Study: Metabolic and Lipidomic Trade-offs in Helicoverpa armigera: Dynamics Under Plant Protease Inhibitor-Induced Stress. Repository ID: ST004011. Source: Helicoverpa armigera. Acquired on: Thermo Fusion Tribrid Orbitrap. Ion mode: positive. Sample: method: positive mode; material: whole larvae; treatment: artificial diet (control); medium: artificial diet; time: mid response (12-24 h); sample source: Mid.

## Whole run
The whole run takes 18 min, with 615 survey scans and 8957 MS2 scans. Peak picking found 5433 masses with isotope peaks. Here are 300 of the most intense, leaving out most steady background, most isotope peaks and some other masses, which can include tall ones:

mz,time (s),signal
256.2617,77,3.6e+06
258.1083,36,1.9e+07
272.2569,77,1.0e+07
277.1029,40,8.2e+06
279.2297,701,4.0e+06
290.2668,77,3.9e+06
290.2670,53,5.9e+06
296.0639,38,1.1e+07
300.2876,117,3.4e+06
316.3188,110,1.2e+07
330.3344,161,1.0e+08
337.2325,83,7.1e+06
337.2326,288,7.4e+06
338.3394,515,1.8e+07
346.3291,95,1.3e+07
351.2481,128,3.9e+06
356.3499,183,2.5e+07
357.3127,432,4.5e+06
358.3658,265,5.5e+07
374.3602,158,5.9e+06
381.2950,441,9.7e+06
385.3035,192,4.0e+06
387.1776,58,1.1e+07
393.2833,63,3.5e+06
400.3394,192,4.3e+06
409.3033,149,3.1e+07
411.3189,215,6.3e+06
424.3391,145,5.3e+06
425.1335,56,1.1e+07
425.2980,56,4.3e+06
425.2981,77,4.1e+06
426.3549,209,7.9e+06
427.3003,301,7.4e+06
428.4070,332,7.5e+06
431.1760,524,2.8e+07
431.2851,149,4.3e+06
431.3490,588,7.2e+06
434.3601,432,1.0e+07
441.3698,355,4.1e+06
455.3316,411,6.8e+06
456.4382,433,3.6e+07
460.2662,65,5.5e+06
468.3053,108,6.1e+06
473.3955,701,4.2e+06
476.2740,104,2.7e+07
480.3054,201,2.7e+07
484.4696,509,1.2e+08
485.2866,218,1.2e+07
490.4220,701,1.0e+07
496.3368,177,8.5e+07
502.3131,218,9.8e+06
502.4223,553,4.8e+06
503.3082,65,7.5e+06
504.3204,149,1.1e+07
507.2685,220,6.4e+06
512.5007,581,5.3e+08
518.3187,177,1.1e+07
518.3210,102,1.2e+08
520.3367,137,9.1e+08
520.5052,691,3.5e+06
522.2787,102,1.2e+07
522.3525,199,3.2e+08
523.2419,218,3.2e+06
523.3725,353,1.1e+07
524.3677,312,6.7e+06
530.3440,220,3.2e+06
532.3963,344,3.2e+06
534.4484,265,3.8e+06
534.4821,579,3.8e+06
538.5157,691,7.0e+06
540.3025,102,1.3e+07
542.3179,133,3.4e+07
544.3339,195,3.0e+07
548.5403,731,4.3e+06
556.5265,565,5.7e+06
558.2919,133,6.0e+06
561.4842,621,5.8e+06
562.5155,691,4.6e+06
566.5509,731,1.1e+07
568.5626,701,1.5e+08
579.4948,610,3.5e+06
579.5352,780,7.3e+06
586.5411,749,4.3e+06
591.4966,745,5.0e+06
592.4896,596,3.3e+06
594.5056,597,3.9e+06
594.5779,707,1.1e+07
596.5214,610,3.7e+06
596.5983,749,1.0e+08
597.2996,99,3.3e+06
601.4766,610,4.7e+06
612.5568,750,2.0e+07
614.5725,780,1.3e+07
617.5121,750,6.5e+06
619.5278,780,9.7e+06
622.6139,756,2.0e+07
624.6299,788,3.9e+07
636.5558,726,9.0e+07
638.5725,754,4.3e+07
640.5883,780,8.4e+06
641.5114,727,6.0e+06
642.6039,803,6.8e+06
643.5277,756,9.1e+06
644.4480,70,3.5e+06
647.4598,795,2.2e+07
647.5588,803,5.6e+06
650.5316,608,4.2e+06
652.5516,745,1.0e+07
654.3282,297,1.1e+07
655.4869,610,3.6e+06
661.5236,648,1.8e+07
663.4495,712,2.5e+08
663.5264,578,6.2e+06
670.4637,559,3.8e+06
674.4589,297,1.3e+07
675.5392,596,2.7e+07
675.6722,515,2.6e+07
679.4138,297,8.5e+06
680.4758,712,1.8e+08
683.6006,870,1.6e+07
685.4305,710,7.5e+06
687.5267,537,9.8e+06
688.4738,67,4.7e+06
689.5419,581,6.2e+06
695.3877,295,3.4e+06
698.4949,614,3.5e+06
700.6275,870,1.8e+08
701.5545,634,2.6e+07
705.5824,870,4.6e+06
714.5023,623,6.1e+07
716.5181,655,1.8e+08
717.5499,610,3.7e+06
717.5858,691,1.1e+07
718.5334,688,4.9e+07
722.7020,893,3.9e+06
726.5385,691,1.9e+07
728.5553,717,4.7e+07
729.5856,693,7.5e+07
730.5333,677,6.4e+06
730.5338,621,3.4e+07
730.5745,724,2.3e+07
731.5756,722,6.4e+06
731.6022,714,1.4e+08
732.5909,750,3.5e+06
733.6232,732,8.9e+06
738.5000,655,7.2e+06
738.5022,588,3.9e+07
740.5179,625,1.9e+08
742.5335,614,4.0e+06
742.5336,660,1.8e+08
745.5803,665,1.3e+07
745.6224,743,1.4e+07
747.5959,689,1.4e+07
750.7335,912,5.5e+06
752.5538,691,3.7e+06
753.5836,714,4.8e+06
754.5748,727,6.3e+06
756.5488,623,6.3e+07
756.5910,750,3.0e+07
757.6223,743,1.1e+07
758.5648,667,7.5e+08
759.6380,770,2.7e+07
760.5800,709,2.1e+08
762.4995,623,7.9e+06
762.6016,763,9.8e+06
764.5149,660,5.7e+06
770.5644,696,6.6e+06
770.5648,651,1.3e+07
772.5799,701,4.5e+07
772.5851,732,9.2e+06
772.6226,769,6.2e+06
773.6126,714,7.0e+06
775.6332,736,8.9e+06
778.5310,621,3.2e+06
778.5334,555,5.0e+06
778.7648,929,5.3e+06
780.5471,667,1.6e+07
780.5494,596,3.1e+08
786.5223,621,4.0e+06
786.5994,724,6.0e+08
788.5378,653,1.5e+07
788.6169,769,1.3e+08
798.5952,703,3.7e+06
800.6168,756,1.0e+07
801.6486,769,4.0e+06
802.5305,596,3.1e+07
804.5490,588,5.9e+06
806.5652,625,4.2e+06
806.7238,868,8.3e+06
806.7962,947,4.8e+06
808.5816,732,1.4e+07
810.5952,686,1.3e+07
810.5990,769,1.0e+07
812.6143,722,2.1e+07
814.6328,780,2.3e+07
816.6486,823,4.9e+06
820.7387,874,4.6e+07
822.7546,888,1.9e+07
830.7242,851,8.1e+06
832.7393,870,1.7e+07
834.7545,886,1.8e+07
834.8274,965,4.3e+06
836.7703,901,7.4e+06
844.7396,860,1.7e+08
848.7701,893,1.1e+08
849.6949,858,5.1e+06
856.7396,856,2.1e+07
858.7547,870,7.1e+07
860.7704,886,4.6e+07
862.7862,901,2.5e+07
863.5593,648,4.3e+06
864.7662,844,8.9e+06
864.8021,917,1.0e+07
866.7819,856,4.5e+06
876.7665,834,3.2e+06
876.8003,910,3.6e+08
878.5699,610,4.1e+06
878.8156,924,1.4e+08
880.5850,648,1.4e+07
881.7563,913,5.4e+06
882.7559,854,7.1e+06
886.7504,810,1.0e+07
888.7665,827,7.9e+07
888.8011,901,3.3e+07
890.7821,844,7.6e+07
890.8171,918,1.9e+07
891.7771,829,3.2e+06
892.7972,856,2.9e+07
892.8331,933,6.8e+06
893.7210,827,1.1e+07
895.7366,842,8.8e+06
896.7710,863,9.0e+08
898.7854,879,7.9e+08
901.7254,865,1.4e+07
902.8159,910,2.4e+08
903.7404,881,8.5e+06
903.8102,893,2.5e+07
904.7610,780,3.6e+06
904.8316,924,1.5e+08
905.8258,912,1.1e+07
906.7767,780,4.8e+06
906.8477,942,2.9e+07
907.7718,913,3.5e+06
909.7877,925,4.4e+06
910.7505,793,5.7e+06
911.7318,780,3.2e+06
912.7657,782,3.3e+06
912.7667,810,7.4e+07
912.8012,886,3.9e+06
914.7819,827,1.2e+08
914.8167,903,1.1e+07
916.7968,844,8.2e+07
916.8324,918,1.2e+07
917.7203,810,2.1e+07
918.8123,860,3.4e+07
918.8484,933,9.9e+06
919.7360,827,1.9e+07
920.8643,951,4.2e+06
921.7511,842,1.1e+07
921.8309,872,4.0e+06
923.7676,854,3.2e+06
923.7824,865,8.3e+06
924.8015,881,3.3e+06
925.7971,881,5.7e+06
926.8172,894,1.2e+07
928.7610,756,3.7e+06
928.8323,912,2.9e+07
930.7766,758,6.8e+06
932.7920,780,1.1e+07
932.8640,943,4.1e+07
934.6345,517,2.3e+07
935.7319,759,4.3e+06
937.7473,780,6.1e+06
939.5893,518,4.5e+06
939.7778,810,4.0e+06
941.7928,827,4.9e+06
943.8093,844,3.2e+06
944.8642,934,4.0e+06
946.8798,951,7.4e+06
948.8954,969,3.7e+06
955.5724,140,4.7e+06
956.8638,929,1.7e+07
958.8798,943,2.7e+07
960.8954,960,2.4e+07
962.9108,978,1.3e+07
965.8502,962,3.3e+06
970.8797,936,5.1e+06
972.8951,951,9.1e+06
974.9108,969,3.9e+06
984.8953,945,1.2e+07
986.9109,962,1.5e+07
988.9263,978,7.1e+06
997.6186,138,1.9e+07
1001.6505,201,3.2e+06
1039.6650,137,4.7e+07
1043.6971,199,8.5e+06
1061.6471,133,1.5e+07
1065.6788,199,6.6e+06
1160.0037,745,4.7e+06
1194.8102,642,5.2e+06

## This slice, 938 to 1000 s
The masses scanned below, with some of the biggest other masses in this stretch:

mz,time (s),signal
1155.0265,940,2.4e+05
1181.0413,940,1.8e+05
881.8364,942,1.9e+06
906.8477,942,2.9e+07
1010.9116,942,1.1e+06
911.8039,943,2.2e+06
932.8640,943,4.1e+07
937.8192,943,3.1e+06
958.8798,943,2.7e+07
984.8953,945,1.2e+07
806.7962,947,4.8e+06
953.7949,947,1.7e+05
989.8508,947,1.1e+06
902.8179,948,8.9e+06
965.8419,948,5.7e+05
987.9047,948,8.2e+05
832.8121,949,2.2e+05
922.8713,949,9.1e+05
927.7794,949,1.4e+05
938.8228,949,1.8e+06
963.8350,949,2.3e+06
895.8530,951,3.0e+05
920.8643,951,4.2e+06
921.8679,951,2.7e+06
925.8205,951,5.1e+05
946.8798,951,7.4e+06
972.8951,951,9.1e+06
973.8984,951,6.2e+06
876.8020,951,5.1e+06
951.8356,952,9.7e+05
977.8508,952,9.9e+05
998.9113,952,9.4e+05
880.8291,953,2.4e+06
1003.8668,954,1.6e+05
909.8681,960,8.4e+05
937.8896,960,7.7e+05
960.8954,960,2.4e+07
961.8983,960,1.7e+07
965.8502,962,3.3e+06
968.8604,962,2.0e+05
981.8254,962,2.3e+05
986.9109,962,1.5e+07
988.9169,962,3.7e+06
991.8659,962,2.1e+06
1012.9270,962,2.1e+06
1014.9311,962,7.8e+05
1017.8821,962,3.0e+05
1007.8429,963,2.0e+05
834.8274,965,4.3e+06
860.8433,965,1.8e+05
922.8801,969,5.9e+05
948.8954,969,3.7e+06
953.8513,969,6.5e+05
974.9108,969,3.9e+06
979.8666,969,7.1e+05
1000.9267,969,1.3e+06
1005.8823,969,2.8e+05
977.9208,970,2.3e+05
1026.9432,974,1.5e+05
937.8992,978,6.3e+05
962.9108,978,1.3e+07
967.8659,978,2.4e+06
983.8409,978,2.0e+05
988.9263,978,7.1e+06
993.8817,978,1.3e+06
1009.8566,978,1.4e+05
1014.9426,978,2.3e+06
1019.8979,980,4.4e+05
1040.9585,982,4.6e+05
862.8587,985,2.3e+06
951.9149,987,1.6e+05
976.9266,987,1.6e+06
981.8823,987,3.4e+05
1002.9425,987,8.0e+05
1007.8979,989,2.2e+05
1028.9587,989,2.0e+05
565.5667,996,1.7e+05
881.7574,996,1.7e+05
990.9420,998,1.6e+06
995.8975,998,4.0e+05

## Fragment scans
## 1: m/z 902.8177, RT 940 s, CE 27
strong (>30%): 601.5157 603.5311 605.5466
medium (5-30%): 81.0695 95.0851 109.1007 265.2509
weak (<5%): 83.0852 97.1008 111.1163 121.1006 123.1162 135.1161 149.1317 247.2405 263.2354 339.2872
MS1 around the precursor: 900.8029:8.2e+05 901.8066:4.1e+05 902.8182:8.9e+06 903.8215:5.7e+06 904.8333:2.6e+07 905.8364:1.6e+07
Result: Lipid: TG 54:3 (C57H104O6, [M+NH4]+).
Peak assignments:
- 605.5466: C39H73O4+
- 603.5311: C39H71O4+
- 601.5157: C39H69O4+
- 265.2509: C18H33O+
- 135.1161: C10H15+
- 121.1006: C9H13+
- 109.1007: C8H13+
- 95.0851: C7H11+
- 81.0695: C6H9+

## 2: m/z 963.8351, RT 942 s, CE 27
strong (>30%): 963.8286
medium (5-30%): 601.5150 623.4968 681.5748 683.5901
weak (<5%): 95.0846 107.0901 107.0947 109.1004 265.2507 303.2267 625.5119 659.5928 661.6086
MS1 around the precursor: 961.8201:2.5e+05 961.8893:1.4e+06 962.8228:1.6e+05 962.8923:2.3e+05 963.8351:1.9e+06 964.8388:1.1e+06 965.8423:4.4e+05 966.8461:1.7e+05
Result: C61H112NaO6+; most likely C61H112O6 as [M+Na]+. No structure assigned. Confidence 0.98. Class: Glycerolipids.
Peak assignments:
- 963.8286: C61H112NaO6+ precursor
- 623.4968: C39H68NaO4+
- 109.1004: C8H13+
- 95.0846: C7H11+

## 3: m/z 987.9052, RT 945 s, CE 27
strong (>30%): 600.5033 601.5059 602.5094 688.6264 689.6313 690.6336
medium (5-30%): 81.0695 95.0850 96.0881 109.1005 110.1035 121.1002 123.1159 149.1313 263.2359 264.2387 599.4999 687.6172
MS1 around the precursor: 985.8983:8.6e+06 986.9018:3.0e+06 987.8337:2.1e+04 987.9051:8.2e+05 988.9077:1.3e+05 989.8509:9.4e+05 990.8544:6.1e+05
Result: Composition C62H119N2O6+; not identified further. This ion alone may not settle the call. Confidence 0.97.
Peak assignments:
- 690.6336: C44H84NO4+
- 689.6313: C40H85N2O6+
- 688.6264: C44H82NO4+
- 601.5059: C34H69N2O6+
- 599.4999: C34H67N2O6+
- 263.2359: C18H31O+
- 149.1313: C11H17+
- 123.1159: C9H15+
- 121.1002: C9H13+
- 109.1005: C8H13+
- 95.0850: C7H11+
- 81.0695: C6H9+

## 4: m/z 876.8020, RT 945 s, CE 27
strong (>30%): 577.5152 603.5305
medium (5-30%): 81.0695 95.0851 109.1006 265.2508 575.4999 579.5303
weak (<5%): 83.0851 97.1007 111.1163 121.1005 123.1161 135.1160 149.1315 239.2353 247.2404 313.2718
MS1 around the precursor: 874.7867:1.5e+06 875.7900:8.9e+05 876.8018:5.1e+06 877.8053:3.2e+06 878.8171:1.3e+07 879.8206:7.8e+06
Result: Level 3: TG 52:2 | C55H102O6 | [M+NH4]+.
Peak assignments:
- 603.5305: C39H71O4+
- 579.5303: C37H71O4+
- 577.5152: C37H69O4+
- 575.4999: C37H67O4+
- 265.2508: C18H33O+
- 239.2353: C16H31O+
- 109.1006: C8H13+
- 97.1007: C7H13+
- 95.0851: C7H11+
- 83.0851: C6H11+
- 81.0695: C6H9+

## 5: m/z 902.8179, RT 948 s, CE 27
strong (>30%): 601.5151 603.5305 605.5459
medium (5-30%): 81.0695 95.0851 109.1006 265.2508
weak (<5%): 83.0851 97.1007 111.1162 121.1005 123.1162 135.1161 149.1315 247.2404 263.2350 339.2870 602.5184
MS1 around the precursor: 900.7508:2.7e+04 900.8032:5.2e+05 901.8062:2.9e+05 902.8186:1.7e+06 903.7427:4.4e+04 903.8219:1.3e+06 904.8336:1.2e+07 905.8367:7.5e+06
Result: C57H108NO6+; most likely C57H104O6 as [M+NH4]+. No structure assigned. Confidence 0.99. Class: Glycerolipids.
Peak assignments:
- 605.5459: C39H73O4+
- 603.5305: C39H71O4+
- 601.5151: C39H69O4+
- 265.2508: C18H33O+
- 263.2350: C18H31O+
- 135.1161: C10H15+
- 121.1005: C9H13+
- 109.1006: C8H13+
- 97.1007: C7H13+
- 95.0851: C7H11+
- 83.0851: C6H11+
- 81.0695: C6H9+

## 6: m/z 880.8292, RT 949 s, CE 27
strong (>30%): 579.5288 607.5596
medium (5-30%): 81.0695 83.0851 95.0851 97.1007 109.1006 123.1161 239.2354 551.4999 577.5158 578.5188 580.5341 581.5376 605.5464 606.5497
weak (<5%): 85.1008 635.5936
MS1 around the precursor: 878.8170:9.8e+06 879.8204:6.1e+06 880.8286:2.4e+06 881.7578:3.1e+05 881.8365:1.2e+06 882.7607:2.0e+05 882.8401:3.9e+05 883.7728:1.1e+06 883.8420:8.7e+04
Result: Precursor ion composition C55H110NO6+; no structure assigned.
Peak assignments:
- 635.5936: C41H79O4+
- 607.5596: C39H75O4+
- 579.5288: C37H71O4+
- 551.4999: C35H67O4+
- 239.2354: C16H31O+
- 123.1161: C9H15+
- 109.1006: C8H13+
- 97.1007: C7H13+
- 95.0851: C7H11+
- 85.1008: C6H13+
- 83.0851: C6H11+
- 81.0695: C6H9+

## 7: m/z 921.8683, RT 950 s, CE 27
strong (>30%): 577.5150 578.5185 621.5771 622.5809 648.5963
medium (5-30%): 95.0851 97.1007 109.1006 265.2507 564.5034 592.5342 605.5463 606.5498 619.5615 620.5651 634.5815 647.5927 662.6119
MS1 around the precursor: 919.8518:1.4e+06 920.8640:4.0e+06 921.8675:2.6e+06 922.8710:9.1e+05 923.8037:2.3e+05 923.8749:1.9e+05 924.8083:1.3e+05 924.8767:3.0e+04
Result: Ion formula probably C57H113N2O6+. This ion alone may not settle the call. Confidence 0.82.
Peak assignments:
- 662.6119: C42H80NO4+
- 648.5963: C41H78NO4+
- 622.5809: C39H76NO4+
- 621.5771: C40H77O4+
- 620.5651: C39H74NO4+
- 265.2507: C18H33O+
- 109.1006: C8H13+
- 97.1007: C7H13+
- 95.0851: C7H11+

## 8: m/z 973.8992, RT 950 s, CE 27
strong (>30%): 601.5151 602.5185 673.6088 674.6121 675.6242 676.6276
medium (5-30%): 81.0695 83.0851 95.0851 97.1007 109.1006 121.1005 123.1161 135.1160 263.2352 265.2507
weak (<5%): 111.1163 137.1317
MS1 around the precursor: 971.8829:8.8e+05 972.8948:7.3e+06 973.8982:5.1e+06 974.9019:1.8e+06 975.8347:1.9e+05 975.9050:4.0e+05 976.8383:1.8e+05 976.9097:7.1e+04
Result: Composition C62H118NO6+; not identified further. Confidence 0.97. Class: Glycerolipids. The selected precursor is its M+1 isotope peak.

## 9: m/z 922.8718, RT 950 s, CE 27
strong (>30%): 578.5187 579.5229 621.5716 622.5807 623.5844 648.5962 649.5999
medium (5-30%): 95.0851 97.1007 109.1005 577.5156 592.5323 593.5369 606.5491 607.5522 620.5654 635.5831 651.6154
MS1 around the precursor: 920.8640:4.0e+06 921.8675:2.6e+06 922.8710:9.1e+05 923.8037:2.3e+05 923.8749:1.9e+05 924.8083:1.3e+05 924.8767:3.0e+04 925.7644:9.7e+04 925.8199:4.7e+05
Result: Composition C58H114NO6+; not identified further. Confidence 0.96. Class: Glycerolipids. The selected precursor is its M+2 isotope peak.

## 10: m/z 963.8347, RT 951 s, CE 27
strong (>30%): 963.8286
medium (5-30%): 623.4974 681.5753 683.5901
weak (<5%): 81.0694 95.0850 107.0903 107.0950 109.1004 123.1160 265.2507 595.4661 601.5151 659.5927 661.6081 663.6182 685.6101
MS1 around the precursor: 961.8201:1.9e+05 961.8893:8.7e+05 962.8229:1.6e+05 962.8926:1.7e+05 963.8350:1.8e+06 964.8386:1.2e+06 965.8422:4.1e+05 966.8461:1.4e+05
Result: C61H112NaO6+; most likely C61H112O6 as [M+Na]+. No structure assigned. Confidence 0.98. Class: Glycerolipids.
Peak assignments:
- 963.8286: C61H112NaO6+ precursor
- 623.4974: C39H68NaO4+
- 595.4661: C37H64NaO4+
- 123.1160: C9H15+
- 109.1004: C8H13+
- 95.0850: C7H11+
- 81.0694: C6H9+

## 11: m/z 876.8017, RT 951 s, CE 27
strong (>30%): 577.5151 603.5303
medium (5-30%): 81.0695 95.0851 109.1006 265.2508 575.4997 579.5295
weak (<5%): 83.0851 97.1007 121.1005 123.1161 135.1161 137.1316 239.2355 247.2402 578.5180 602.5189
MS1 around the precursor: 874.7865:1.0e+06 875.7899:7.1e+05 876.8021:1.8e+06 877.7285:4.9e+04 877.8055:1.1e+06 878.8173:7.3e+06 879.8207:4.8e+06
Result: Level 3: TG 52:2 | C55H102O6 | [M+NH4]+.
Peak assignments:
- 603.5303: C39H71O4+
- 579.5295: C37H71O4+
- 577.5151: C37H69O4+
- 575.4997: C37H67O4+
- 265.2508: C18H33O+
- 239.2355: C16H31O+
- 109.1006: C8H13+
- 97.1007: C7H13+
- 95.0851: C7H11+
- 83.0851: C6H11+
- 81.0695: C6H9+

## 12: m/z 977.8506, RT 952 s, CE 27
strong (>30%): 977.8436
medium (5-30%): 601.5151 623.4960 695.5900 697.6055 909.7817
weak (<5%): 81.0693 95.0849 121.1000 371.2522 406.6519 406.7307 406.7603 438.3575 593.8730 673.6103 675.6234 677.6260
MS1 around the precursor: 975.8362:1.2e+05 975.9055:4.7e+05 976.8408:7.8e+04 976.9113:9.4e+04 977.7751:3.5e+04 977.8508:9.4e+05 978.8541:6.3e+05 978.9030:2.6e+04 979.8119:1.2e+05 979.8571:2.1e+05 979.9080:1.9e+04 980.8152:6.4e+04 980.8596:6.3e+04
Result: Ion formula probably C62H114NaO6+.
Peak assignments:
- 977.8436: C62H114NaO6+ precursor
- 909.7817: C57H106NaO6+
- 623.4960: C39H68NaO4+
- 95.0849: C7H11+
- 81.0693: C6H9+

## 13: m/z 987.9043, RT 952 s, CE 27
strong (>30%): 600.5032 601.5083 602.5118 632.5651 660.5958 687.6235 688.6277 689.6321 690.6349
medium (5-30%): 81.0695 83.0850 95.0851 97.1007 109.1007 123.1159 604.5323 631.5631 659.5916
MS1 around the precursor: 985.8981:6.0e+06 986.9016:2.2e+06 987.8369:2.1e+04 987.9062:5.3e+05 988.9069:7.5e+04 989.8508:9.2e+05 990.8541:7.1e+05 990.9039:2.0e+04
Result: Composition C62H119N2O6+; not identified further. This ion alone may not settle the call. Confidence 0.96.
Peak assignments:
- 690.6349: C44H84NO4+
- 689.6321: C40H85N2O6+
- 604.5323: C38H70NO4+
- 602.5118: C38H68NO4+
- 601.5083: C34H69N2O6+
- 123.1159: C9H15+
- 109.1007: C8H13+
- 97.1007: C7H13+
- 95.0851: C7H11+
- 83.0850: C6H11+
- 81.0695: C6H9+

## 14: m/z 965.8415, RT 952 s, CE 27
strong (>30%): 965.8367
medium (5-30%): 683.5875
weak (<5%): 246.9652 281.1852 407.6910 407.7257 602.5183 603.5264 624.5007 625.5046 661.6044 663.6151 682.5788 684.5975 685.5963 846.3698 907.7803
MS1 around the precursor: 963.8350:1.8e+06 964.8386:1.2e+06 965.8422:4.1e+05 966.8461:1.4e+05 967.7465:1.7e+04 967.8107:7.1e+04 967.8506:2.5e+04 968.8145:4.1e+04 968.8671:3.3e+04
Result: Ion formula probably C61H114NaO6+.
Peak assignments:
- 965.8367: C61H114NaO6+ precursor
- 663.6151: C41H84NaO4+

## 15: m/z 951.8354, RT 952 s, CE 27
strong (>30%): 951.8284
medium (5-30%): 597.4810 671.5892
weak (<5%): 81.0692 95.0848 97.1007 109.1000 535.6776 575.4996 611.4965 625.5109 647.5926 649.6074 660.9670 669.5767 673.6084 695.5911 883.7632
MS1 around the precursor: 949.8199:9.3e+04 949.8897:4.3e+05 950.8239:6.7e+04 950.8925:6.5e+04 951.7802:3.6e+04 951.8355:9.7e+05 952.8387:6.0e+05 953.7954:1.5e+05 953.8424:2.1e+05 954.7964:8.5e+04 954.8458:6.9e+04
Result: Ion formula probably C60H112NaO6+.
Peak assignments:
- 951.8284: C60H112NaO6+ precursor
- 883.7632: C55H104NaO6+
- 695.5911: C44H80NaO4+
- 625.5109: C39H70NaO4+
- 611.4965: C38H68NaO4+
- 597.4810: C37H66NaO4+
- 97.1007: C7H13+
- 95.0848: C7H11+
- 81.0692: C6H9+

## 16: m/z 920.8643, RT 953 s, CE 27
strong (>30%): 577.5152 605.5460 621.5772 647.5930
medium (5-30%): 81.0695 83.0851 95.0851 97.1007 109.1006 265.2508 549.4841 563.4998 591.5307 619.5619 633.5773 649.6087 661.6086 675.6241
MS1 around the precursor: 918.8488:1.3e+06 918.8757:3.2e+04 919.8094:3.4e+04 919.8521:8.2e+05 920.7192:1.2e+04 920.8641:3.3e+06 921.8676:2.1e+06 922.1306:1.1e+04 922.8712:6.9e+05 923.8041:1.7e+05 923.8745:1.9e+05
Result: Level 3: TG 55:1 | C58H110O6 | [M+NH4]+.
Peak assignments:
- 675.6241: C44H83O4+
- 661.6086: C43H81O4+
- 649.6087: C42H81O4+
- 647.5930: C42H79O4+
- 633.5773: C41H77O4+
- 621.5772: C40H77O4+
- 619.5619: C40H75O4+
- 605.5460: C39H73O4+
- 591.5307: C38H71O4+
- 577.5152: C37H69O4+
- 563.4998: C36H67O4+
- 549.4841: C35H65O4+
- 265.2508: C18H33O+
- 109.1006: C8H13+
- 97.1007: C7H13+
- 95.0851: C7H11+
- 83.0851: C6H11+
- 81.0695: C6H9+

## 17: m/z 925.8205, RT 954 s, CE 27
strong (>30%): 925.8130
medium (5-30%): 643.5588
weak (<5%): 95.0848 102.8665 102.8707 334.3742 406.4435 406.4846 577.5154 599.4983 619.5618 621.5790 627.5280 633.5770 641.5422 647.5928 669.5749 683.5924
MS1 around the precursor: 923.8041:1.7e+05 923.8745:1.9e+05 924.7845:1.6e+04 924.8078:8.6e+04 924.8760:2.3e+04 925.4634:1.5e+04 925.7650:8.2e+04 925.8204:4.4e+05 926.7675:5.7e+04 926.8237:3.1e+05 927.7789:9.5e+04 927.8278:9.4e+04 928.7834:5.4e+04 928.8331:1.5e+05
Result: Elutes with scan 16, and together they fit one molecule, C58H110O6, as [M+NH4]+ there and [M+Na]+ here. The ion is then C58H110NaO6+.
Peak assignments:
- 925.8130: C58H110NaO6+ precursor
- 683.5924: C43H80NaO4+
- 669.5749: C42H78NaO4+
- 641.5422: C40H74NaO4+
- 627.5280: C39H72NaO4+
- 599.4983: C37H68NaO4+
- 95.0848: C7H11+

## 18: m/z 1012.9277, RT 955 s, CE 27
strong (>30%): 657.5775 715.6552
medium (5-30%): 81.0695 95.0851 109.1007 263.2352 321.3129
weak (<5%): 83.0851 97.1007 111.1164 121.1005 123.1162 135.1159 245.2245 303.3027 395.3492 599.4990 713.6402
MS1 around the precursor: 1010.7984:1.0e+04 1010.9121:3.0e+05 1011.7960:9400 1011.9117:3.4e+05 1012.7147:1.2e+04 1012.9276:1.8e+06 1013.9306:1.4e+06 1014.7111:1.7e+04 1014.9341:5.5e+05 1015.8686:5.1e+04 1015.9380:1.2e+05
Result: Lipid: TG 62:4 (C65H118O6, [M+NH4]+).
Peak assignments:
- 715.6552: C47H87O4+
- 657.5775: C43H77O4+
- 321.3129: C22H41O+
- 263.2352: C18H31O+
- 123.1162: C9H15+
- 109.1007: C8H13+
- 97.1007: C7H13+
- 95.0851: C7H11+
- 81.0695: C6H9+

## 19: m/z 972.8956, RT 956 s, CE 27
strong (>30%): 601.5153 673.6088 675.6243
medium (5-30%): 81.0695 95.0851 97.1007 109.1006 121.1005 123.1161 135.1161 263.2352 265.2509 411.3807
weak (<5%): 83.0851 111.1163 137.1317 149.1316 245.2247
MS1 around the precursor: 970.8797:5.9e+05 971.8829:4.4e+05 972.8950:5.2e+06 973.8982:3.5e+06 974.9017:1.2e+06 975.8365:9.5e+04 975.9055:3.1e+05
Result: Level 3: TG 59:3 | C62H114O6 | [M+NH4]+.
Peak assignments:
- 675.6243: C44H83O4+
- 673.6088: C44H81O4+
- 601.5153: C39H69O4+
- 411.3807: C26H51O3+
- 265.2509: C18H33O+
- 263.2352: C18H31O+
- 245.2247: C18H29+
- 135.1161: C10H15+
- 123.1161: C9H15+
- 121.1005: C9H13+
- 109.1006: C8H13+
- 97.1007: C7H13+
- 95.0851: C7H11+
- 83.0851: C6H11+
- 81.0695: C6H9+

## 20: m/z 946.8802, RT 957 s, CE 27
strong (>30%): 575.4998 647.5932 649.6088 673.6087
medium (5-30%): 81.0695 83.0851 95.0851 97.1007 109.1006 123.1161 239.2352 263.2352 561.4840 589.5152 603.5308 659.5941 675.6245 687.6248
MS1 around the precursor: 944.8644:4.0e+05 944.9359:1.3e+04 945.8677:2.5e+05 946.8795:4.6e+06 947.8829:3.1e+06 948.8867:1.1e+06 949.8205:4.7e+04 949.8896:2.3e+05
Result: Lipid: TG 57:2 (C60H112O6, [M+NH4]+).
Peak assignments:
- 687.6248: C45H83O4+
- 675.6245: C44H83O4+
- 673.6087: C44H81O4+
- 659.5941: C43H79O4+
- 649.6088: C42H81O4+
- 647.5932: C42H79O4+
- 603.5308: C39H71O4+
- 589.5152: C38H69O4+
- 575.4998: C37H67O4+
- 561.4840: C36H65O4+
- 263.2352: C18H31O+
- 239.2352: C16H31O+
- 123.1161: C9H15+
- 109.1006: C8H13+
- 97.1007: C7H13+
- 95.0851: C7H11+
- 83.0851: C6H11+
- 81.0695: C6H9+

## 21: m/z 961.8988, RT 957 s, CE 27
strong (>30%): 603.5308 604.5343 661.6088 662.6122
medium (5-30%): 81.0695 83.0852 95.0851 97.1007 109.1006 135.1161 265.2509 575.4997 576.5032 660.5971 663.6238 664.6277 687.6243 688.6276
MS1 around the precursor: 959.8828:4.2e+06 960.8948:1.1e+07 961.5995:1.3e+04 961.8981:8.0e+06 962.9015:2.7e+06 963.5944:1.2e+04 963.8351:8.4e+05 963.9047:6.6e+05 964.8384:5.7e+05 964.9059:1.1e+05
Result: Composition C61H118NO6+; not identified further. Confidence 0.97. Class: Glycerolipids. The selected precursor is its M+1 isotope peak.

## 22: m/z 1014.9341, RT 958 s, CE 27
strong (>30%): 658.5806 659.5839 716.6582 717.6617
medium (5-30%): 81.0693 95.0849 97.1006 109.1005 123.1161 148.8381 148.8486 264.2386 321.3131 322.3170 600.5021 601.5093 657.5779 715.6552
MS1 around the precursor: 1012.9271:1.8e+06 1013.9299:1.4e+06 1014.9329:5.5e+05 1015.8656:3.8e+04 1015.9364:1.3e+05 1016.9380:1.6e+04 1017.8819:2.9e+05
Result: Composition C65H122NO6+; not identified further. Confidence 0.94. Class: Glycerolipids. The selected precursor is its M+2 isotope peak.

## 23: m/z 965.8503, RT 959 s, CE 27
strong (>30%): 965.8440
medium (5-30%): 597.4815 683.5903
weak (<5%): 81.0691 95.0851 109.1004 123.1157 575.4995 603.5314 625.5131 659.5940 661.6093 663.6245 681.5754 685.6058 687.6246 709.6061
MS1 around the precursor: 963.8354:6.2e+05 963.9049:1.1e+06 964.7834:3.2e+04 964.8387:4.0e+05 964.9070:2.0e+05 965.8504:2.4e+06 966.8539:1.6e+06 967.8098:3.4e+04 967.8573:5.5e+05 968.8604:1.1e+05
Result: Ion formula probably C61H114NaO6+.
Peak assignments:
- 965.8440: C61H114NaO6+ precursor
- 709.6061: C45H82NaO4+
- 681.5754: C43H78NaO4+
- 625.5131: C39H70NaO4+
- 597.4815: C37H66NaO4+
- 109.1004: C8H13+
- 95.0851: C7H11+
- 81.0691: C6H9+

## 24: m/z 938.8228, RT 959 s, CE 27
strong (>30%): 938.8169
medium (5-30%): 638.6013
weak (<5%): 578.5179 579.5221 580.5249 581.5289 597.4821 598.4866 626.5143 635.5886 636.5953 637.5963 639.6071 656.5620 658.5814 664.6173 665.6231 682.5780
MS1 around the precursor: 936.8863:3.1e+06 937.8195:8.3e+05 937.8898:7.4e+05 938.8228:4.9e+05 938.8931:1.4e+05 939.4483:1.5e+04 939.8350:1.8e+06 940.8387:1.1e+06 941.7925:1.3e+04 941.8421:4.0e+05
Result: Ion formula probably C59H110NaO6+.

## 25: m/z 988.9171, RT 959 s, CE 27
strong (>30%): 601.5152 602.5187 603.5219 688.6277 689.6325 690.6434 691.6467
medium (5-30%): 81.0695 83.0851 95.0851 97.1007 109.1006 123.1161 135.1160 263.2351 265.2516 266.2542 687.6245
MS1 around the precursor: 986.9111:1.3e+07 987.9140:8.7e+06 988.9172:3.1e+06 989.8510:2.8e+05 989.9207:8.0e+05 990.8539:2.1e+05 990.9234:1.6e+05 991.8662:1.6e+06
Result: Ion formula probably C63H120NO6+. Confidence 0.87. Class: Glycerolipids. The selected precursor is its M+2 isotope peak.

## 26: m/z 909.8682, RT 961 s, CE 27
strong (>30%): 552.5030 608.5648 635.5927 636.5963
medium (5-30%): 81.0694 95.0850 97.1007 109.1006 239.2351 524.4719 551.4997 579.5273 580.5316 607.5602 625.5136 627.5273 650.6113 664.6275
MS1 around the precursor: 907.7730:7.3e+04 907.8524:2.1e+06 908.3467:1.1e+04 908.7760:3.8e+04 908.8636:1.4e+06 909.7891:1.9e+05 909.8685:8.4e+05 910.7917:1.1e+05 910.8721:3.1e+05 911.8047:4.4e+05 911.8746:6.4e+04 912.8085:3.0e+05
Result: Ion formula probably C56H113N2O6+. This ion alone may not settle the call. Confidence 0.57.
Peak assignments:
- 664.6275: C42H82NO4+
- 650.6113: C41H80NO4+
- 636.5963: C40H78NO4+
- 635.5927: C41H79O4+
- 627.5273: C36H71N2O6+
- 608.5648: C38H74NO4+
- 607.5602: C39H75O4+
- 580.5316: C36H70NO4+
- 579.5273: C37H71O4+
- 551.4997: C35H67O4+
- 239.2351: C16H31O+
- 109.1006: C8H13+
- 97.1007: C7H13+
- 95.0850: C7H11+
- 81.0694: C6H9+

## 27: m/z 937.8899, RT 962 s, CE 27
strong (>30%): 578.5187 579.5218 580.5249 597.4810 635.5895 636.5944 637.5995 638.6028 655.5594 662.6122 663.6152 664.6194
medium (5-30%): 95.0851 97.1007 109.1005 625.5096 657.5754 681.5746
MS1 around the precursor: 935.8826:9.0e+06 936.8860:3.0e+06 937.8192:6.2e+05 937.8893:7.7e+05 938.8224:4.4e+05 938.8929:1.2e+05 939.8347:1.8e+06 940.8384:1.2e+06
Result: Composition C58H117N2O6+; not identified further. This ion alone may not settle the call. Confidence 0.97.
Peak assignments:
- 664.6194: C42H82NO4+
- 657.5754: C38H77N2O6+
- 655.5594: C38H75N2O6+
- 638.6028: C40H80NO4+
- 636.5944: C40H78NO4+
- 635.5895: C41H79O4+
- 580.5249: C36H70NO4+
- 109.1005: C8H13+
- 97.1007: C7H13+
- 95.0851: C7H11+

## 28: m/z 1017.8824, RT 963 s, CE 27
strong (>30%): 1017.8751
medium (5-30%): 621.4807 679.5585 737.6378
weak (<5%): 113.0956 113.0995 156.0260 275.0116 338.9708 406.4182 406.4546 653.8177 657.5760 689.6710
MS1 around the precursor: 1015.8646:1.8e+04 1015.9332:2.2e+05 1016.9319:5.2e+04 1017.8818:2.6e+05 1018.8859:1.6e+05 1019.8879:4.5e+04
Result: Elutes with scan 18, and the two masses fit one molecule, C65H118O6, as [M+NH4]+ there and [M+Na]+ here. That would make the ion C65H118NaO6+.
Peak assignments:
- 1017.8751: C65H118NaO6+ precursor
- 621.4807: C39H66NaO4+
- 113.0956: C7H13O+

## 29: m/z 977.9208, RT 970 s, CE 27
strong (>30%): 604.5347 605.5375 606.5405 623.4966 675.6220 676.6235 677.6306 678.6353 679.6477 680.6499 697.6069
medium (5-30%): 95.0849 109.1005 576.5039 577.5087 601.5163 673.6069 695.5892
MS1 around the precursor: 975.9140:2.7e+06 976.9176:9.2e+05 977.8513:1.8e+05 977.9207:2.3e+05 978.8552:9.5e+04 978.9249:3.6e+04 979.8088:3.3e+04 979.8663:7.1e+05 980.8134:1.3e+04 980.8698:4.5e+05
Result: Composition C61H121N2O6+; not identified further. This ion alone may not settle the call. Confidence 0.98.
Peak assignments:
- 697.6069: C41H81N2O6+
- 695.5892: C41H79N2O6+
- 680.6499: C43H86NO4+
- 678.6353: C43H84NO4+
- 676.6235: C43H82NO4+
- 673.6069: C39H81N2O6+
- 606.5405: C38H72NO4+
- 605.5375: C34H73N2O6+
- 601.5163: C34H69N2O6+
- 577.5087: C32H69N2O6+
- 109.1005: C8H13+
- 95.0849: C7H11+

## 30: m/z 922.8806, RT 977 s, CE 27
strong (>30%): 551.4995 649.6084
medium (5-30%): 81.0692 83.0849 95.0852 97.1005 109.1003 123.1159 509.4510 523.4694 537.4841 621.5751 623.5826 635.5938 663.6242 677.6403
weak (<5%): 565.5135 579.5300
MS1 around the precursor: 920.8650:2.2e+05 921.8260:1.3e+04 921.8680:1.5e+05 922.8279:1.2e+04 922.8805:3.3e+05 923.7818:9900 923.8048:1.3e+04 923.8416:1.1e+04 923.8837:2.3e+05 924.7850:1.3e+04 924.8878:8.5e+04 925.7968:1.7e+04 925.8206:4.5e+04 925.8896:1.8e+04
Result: Level 3: TG 55:0 | C58H112O6 | [M+NH4]+. Sum composition; the individual chains are not resolved.
Peak assignments:
- 677.6403: C44H85O4+
- 663.6242: C43H83O4+
- 649.6084: C42H81O4+
- 635.5938: C41H79O4+
- 621.5751: C40H77O4+
- 579.5300: C37H71O4+
- 565.5135: C36H69O4+
- 551.4995: C35H67O4+
- 537.4841: C34H65O4+
- 523.4694: C33H63O4+
- 509.4510: C32H61O4+
- 123.1159: C9H15+
- 109.1003: C8H13+
- 97.1005: C7H13+
- 95.0852: C7H11+
- 83.0849: C6H11+
- 81.0692: C6H9+

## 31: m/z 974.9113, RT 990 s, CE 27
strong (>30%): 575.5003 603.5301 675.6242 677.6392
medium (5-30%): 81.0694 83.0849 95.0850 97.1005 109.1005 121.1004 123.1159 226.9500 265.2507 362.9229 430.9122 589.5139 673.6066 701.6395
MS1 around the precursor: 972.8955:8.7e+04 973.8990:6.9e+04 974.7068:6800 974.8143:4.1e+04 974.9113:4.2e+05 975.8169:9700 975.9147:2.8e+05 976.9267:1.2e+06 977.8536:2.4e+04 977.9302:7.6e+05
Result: triacylglycerol; TG 59:2; C62H116O6; [M+NH4]+. Sum composition; the individual chains are not resolved.
Peak assignments:
- 701.6395: C46H85O4+
- 677.6392: C44H85O4+
- 675.6242: C44H83O4+
- 673.6066: C44H81O4+
- 603.5301: C39H71O4+
- 589.5139: C38H69O4+
- 575.5003: C37H67O4+
- 265.2507: C18H33O+
- 123.1159: C9H15+
- 121.1004: C9H13+
- 109.1005: C8H13+
- 97.1005: C7H13+
- 95.0850: C7H11+
- 83.0849: C6H11+
- 81.0694: C6H9+

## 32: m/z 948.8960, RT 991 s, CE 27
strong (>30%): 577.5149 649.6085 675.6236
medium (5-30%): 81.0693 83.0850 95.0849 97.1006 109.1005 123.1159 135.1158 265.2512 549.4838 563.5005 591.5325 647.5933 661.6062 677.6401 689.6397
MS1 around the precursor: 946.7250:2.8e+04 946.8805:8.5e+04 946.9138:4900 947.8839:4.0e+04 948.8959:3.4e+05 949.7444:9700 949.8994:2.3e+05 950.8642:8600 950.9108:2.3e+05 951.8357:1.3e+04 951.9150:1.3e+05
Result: triacylglycerol; TG 57:1; C60H114O6; [M+NH4]+.
Peak assignments:
- 689.6397: C45H85O4+
- 677.6401: C44H85O4+
- 675.6236: C44H83O4+
- 661.6062: C43H81O4+
- 649.6085: C42H81O4+
- 647.5933: C42H79O4+
- 591.5325: C38H71O4+
- 577.5149: C37H69O4+
- 563.5005: C36H67O4+
- 549.4838: C35H65O4+
- 265.2512: C18H33O+
- 135.1158: C10H15+
- 123.1159: C9H15+
- 109.1005: C8H13+
- 97.1006: C7H13+
- 95.0849: C7H11+
- 83.0850: C6H11+
- 81.0693: C6H9+

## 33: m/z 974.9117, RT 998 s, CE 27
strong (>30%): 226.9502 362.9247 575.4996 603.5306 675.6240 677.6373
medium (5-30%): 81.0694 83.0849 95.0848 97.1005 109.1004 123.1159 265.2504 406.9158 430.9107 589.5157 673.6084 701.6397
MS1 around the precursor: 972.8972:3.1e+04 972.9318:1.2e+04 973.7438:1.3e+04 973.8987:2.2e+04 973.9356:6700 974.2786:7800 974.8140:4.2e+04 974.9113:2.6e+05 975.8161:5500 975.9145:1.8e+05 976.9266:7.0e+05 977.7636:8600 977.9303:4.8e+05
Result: Lipid: TG 59:2 (C62H116O6, [M+NH4]+). Only the total of carbons and double bonds is known.
Peak assignments:
- 701.6397: C46H85O4+
- 677.6373: C44H85O4+
- 675.6240: C44H83O4+
- 673.6084: C44H81O4+
- 603.5306: C39H71O4+
- 589.5157: C38H69O4+
- 575.4996: C37H67O4+
- 265.2504: C18H33O+
- 123.1159: C9H15+
- 109.1004: C8H13+
- 97.1005: C7H13+
- 95.0848: C7H11+
- 83.0849: C6H11+
- 81.0694: C6H9+

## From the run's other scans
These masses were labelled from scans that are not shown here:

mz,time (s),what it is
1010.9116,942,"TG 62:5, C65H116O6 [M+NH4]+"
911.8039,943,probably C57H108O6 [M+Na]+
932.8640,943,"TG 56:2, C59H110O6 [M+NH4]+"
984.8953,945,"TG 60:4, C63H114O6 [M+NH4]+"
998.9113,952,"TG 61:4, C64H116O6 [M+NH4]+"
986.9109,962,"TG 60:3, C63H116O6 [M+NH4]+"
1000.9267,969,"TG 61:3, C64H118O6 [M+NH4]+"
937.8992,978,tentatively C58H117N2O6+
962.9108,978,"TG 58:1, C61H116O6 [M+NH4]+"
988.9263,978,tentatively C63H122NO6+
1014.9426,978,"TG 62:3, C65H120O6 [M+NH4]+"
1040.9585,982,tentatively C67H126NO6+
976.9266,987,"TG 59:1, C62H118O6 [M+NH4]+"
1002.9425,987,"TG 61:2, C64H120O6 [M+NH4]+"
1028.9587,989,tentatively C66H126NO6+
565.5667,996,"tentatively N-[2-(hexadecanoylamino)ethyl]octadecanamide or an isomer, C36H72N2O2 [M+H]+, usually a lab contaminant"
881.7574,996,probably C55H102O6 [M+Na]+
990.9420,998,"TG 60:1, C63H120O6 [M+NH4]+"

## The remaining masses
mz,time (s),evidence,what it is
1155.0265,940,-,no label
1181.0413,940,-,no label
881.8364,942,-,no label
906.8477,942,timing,probably [M+NH4]+ of the molecule that gives 911.8039 (C57H108O6)
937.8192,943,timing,probably [M+Na]+ of the molecule that gives 932.8640 (TG 56:2)
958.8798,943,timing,probably [M+NH4]+ of the molecule that gives 963.8350 (C61H112O6)
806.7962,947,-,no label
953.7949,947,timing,probably [M+K]+ of the molecule that gives 932.8640 (TG 56:2)
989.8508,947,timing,probably [M+Na]+ of the molecule that gives 984.8953 (TG 60:4)
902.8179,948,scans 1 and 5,"TG 54:3, C57H104O6 [M+NH4]+"
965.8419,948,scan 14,tentatively C61H114NaO6+
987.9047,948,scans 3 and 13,probably C62H119N2O6+
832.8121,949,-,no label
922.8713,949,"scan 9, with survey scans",probably an isotope peak of 920.8643
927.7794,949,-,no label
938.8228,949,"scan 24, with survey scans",probably an isotope peak of 937.8192
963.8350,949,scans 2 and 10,probably C61H112O6 [M+Na]+
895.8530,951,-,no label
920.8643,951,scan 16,"TG 55:1, C58H110O6 [M+NH4]+"
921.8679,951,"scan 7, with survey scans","probably an isotope peak of 920.8643, and not the ion that its scan alone suggests"
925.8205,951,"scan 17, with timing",probably [M+Na]+ of the molecule that gives 920.8643 (TG 55:1)
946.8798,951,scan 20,"TG 57:2, C60H112O6 [M+NH4]+"
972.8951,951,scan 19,"TG 59:3, C62H114O6 [M+NH4]+"
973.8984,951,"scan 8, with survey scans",probably an isotope peak of 972.8951
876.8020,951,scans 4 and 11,"TG 52:2, C55H102O6 [M+NH4]+"
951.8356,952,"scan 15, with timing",probably [M+Na]+ of the molecule that gives 946.8798 (TG 57:2)
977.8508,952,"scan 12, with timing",probably [M+Na]+ of the molecule that gives 972.8951 (TG 59:3)
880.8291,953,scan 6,C55H110NO6+
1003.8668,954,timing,probably [M+Na]+ of the molecule that gives 998.9113 (TG 61:4)
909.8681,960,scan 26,tentatively C56H113N2O6+
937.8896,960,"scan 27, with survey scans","probably an isotope peak of 934.8795, and not the ion that its scan alone suggests"
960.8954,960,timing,probably [M+NH4]+ of the molecule that gives 965.8502 (tentatively C61H114O6)
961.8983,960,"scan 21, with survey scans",probably an isotope peak of 960.8954
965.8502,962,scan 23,"tentatively C61H114NaO6+, which with 960.8954 and 981.8254 fits [M+Na]+ of C61H114O6"
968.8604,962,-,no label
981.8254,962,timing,probably [M+K]+ of the molecule that gives 965.8502 (tentatively C61H114O6)
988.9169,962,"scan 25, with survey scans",probably an isotope peak of 986.9109
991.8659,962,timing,probably [M+Na]+ of the molecule that gives 986.9109 (TG 60:3)
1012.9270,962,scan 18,"TG 62:4, C65H118O6 [M+NH4]+"
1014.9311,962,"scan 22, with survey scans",probably an isotope peak of 1012.9270
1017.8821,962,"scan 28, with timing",probably [M+Na]+ of the molecule that gives 1012.9270 (TG 62:4)
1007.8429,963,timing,probably [M+K]+ of the molecule that gives 986.9109 (TG 60:3)
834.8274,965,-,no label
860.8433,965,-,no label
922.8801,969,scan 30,"TG 55:0, C58H112O6 [M+NH4]+"
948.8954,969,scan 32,"TG 57:1, C60H114O6 [M+NH4]+"
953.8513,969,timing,probably [M+Na]+ of the molecule that gives 948.8954 (TG 57:1)
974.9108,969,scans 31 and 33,"TG 59:2, C62H116O6 [M+NH4]+"
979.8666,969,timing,probably [M+Na]+ of the molecule that gives 974.9108 (TG 59:2)
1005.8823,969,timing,probably [M+Na]+ of the molecule that gives 1000.9267 (TG 61:3)
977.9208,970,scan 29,probably C61H121N2O6+
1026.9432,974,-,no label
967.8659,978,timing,probably [M+Na]+ of the molecule that gives 962.9108 (TG 58:1)
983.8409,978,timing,probably [M+K]+ of the molecule that gives 962.9108 (TG 58:1)
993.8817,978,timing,probably [M+Na]+ of the molecule that gives 988.9263 (tentatively C63H118O6)
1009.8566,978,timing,probably [M+K]+ of the molecule that gives 988.9263 (tentatively C63H118O6)
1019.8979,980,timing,probably [M+Na]+ of the molecule that gives 1014.9426 (TG 62:3)
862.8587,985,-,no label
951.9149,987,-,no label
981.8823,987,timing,probably [M+Na]+ of the molecule that gives 976.9266 (TG 59:1)
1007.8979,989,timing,probably [M+Na]+ of the molecule that gives 1002.9425 (TG 61:2)
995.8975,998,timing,probably [M+Na]+ of the molecule that gives 990.9420 (TG 60:1)

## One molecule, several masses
- At 943 s, 3 masses probably come from one molecule, TG 56:2 (C59H110O6): 932.8640 [M+NH4]+, 937.8192 [M+Na]+ and 953.7949 [M+K]+.
- At 943 s, 2 masses probably come from one molecule, C57H108O6: 911.8039 [M+Na]+ and 906.8477 [M+NH4]+.
- At 945 s, 2 masses probably come from one molecule, TG 60:4 (C63H114O6): 984.8953 [M+NH4]+ and 989.8508 [M+Na]+.
- At 949 s, 2 masses probably come from one molecule, C61H112O6: 963.8350 [M+Na]+ and 958.8798 [M+NH4]+.
- At 951 s, 2 masses probably come from one molecule, TG 59:3 (C62H114O6): 972.8951 [M+NH4]+ and 977.8508 [M+Na]+.
- At 951 s, 2 masses probably come from one molecule, TG 57:2 (C60H112O6): 946.8798 [M+NH4]+ and 951.8356 [M+Na]+.
- At 951 s, 2 masses probably come from one molecule, TG 55:1 (C58H110O6): 920.8643 [M+NH4]+ and 925.8205 [M+Na]+.
- At 952 s, 2 masses probably come from one molecule, TG 61:4 (C64H116O6): 998.9113 [M+NH4]+ and 1003.8668 [M+Na]+.
- At 962 s, 2 masses probably come from one molecule, TG 62:4 (C65H118O6): 1012.9270 [M+NH4]+ and 1017.8821 [M+Na]+.
- At 962 s, 3 masses probably come from one molecule, TG 60:3 (C63H116O6): 986.9109 [M+NH4]+, 991.8659 [M+Na]+ and 1007.8429 [M+K]+.
- At 962 s, 3 masses probably come from one molecule, C61H114O6: 965.8502 [M+Na]+, 960.8954 [M+NH4]+ and 981.8254 [M+K]+.
- At 969 s, 2 masses probably come from one molecule, TG 59:2 (C62H116O6): 974.9108 [M+NH4]+ and 979.8666 [M+Na]+.
- At 969 s, 2 masses probably come from one molecule, TG 57:1 (C60H114O6): 948.8954 [M+NH4]+ and 953.8513 [M+Na]+.
- At 969 s, 2 masses probably come from one molecule, TG 61:3 (C64H118O6): 1000.9267 [M+NH4]+ and 1005.8823 [M+Na]+.
- At 978 s, 3 masses probably come from one molecule, TG 58:1 (C61H116O6): 962.9108 [M+NH4]+, 967.8659 [M+Na]+ and 983.8409 [M+K]+.
- At 978 s, 2 masses probably come from one molecule, TG 62:3 (C65H120O6): 1014.9426 [M+NH4]+ and 1019.8979 [M+Na]+.
- At 978 s, 3 masses probably come from one molecule, C63H118O6: 988.9263 [M+NH4]+, 993.8817 [M+Na]+ and 1009.8566 [M+K]+.
- At 987 s, 2 masses probably come from one molecule, TG 59:1 (C62H118O6): 976.9266 [M+NH4]+ and 981.8823 [M+Na]+.
- At 987 s, 2 masses probably come from one molecule, TG 61:2 (C64H120O6): 1002.9425 [M+NH4]+ and 1007.8979 [M+Na]+.
- At 998 s, 2 masses probably come from one molecule, TG 60:1 (C63H120O6): 990.9420 [M+NH4]+ and 995.8975 [M+Na]+.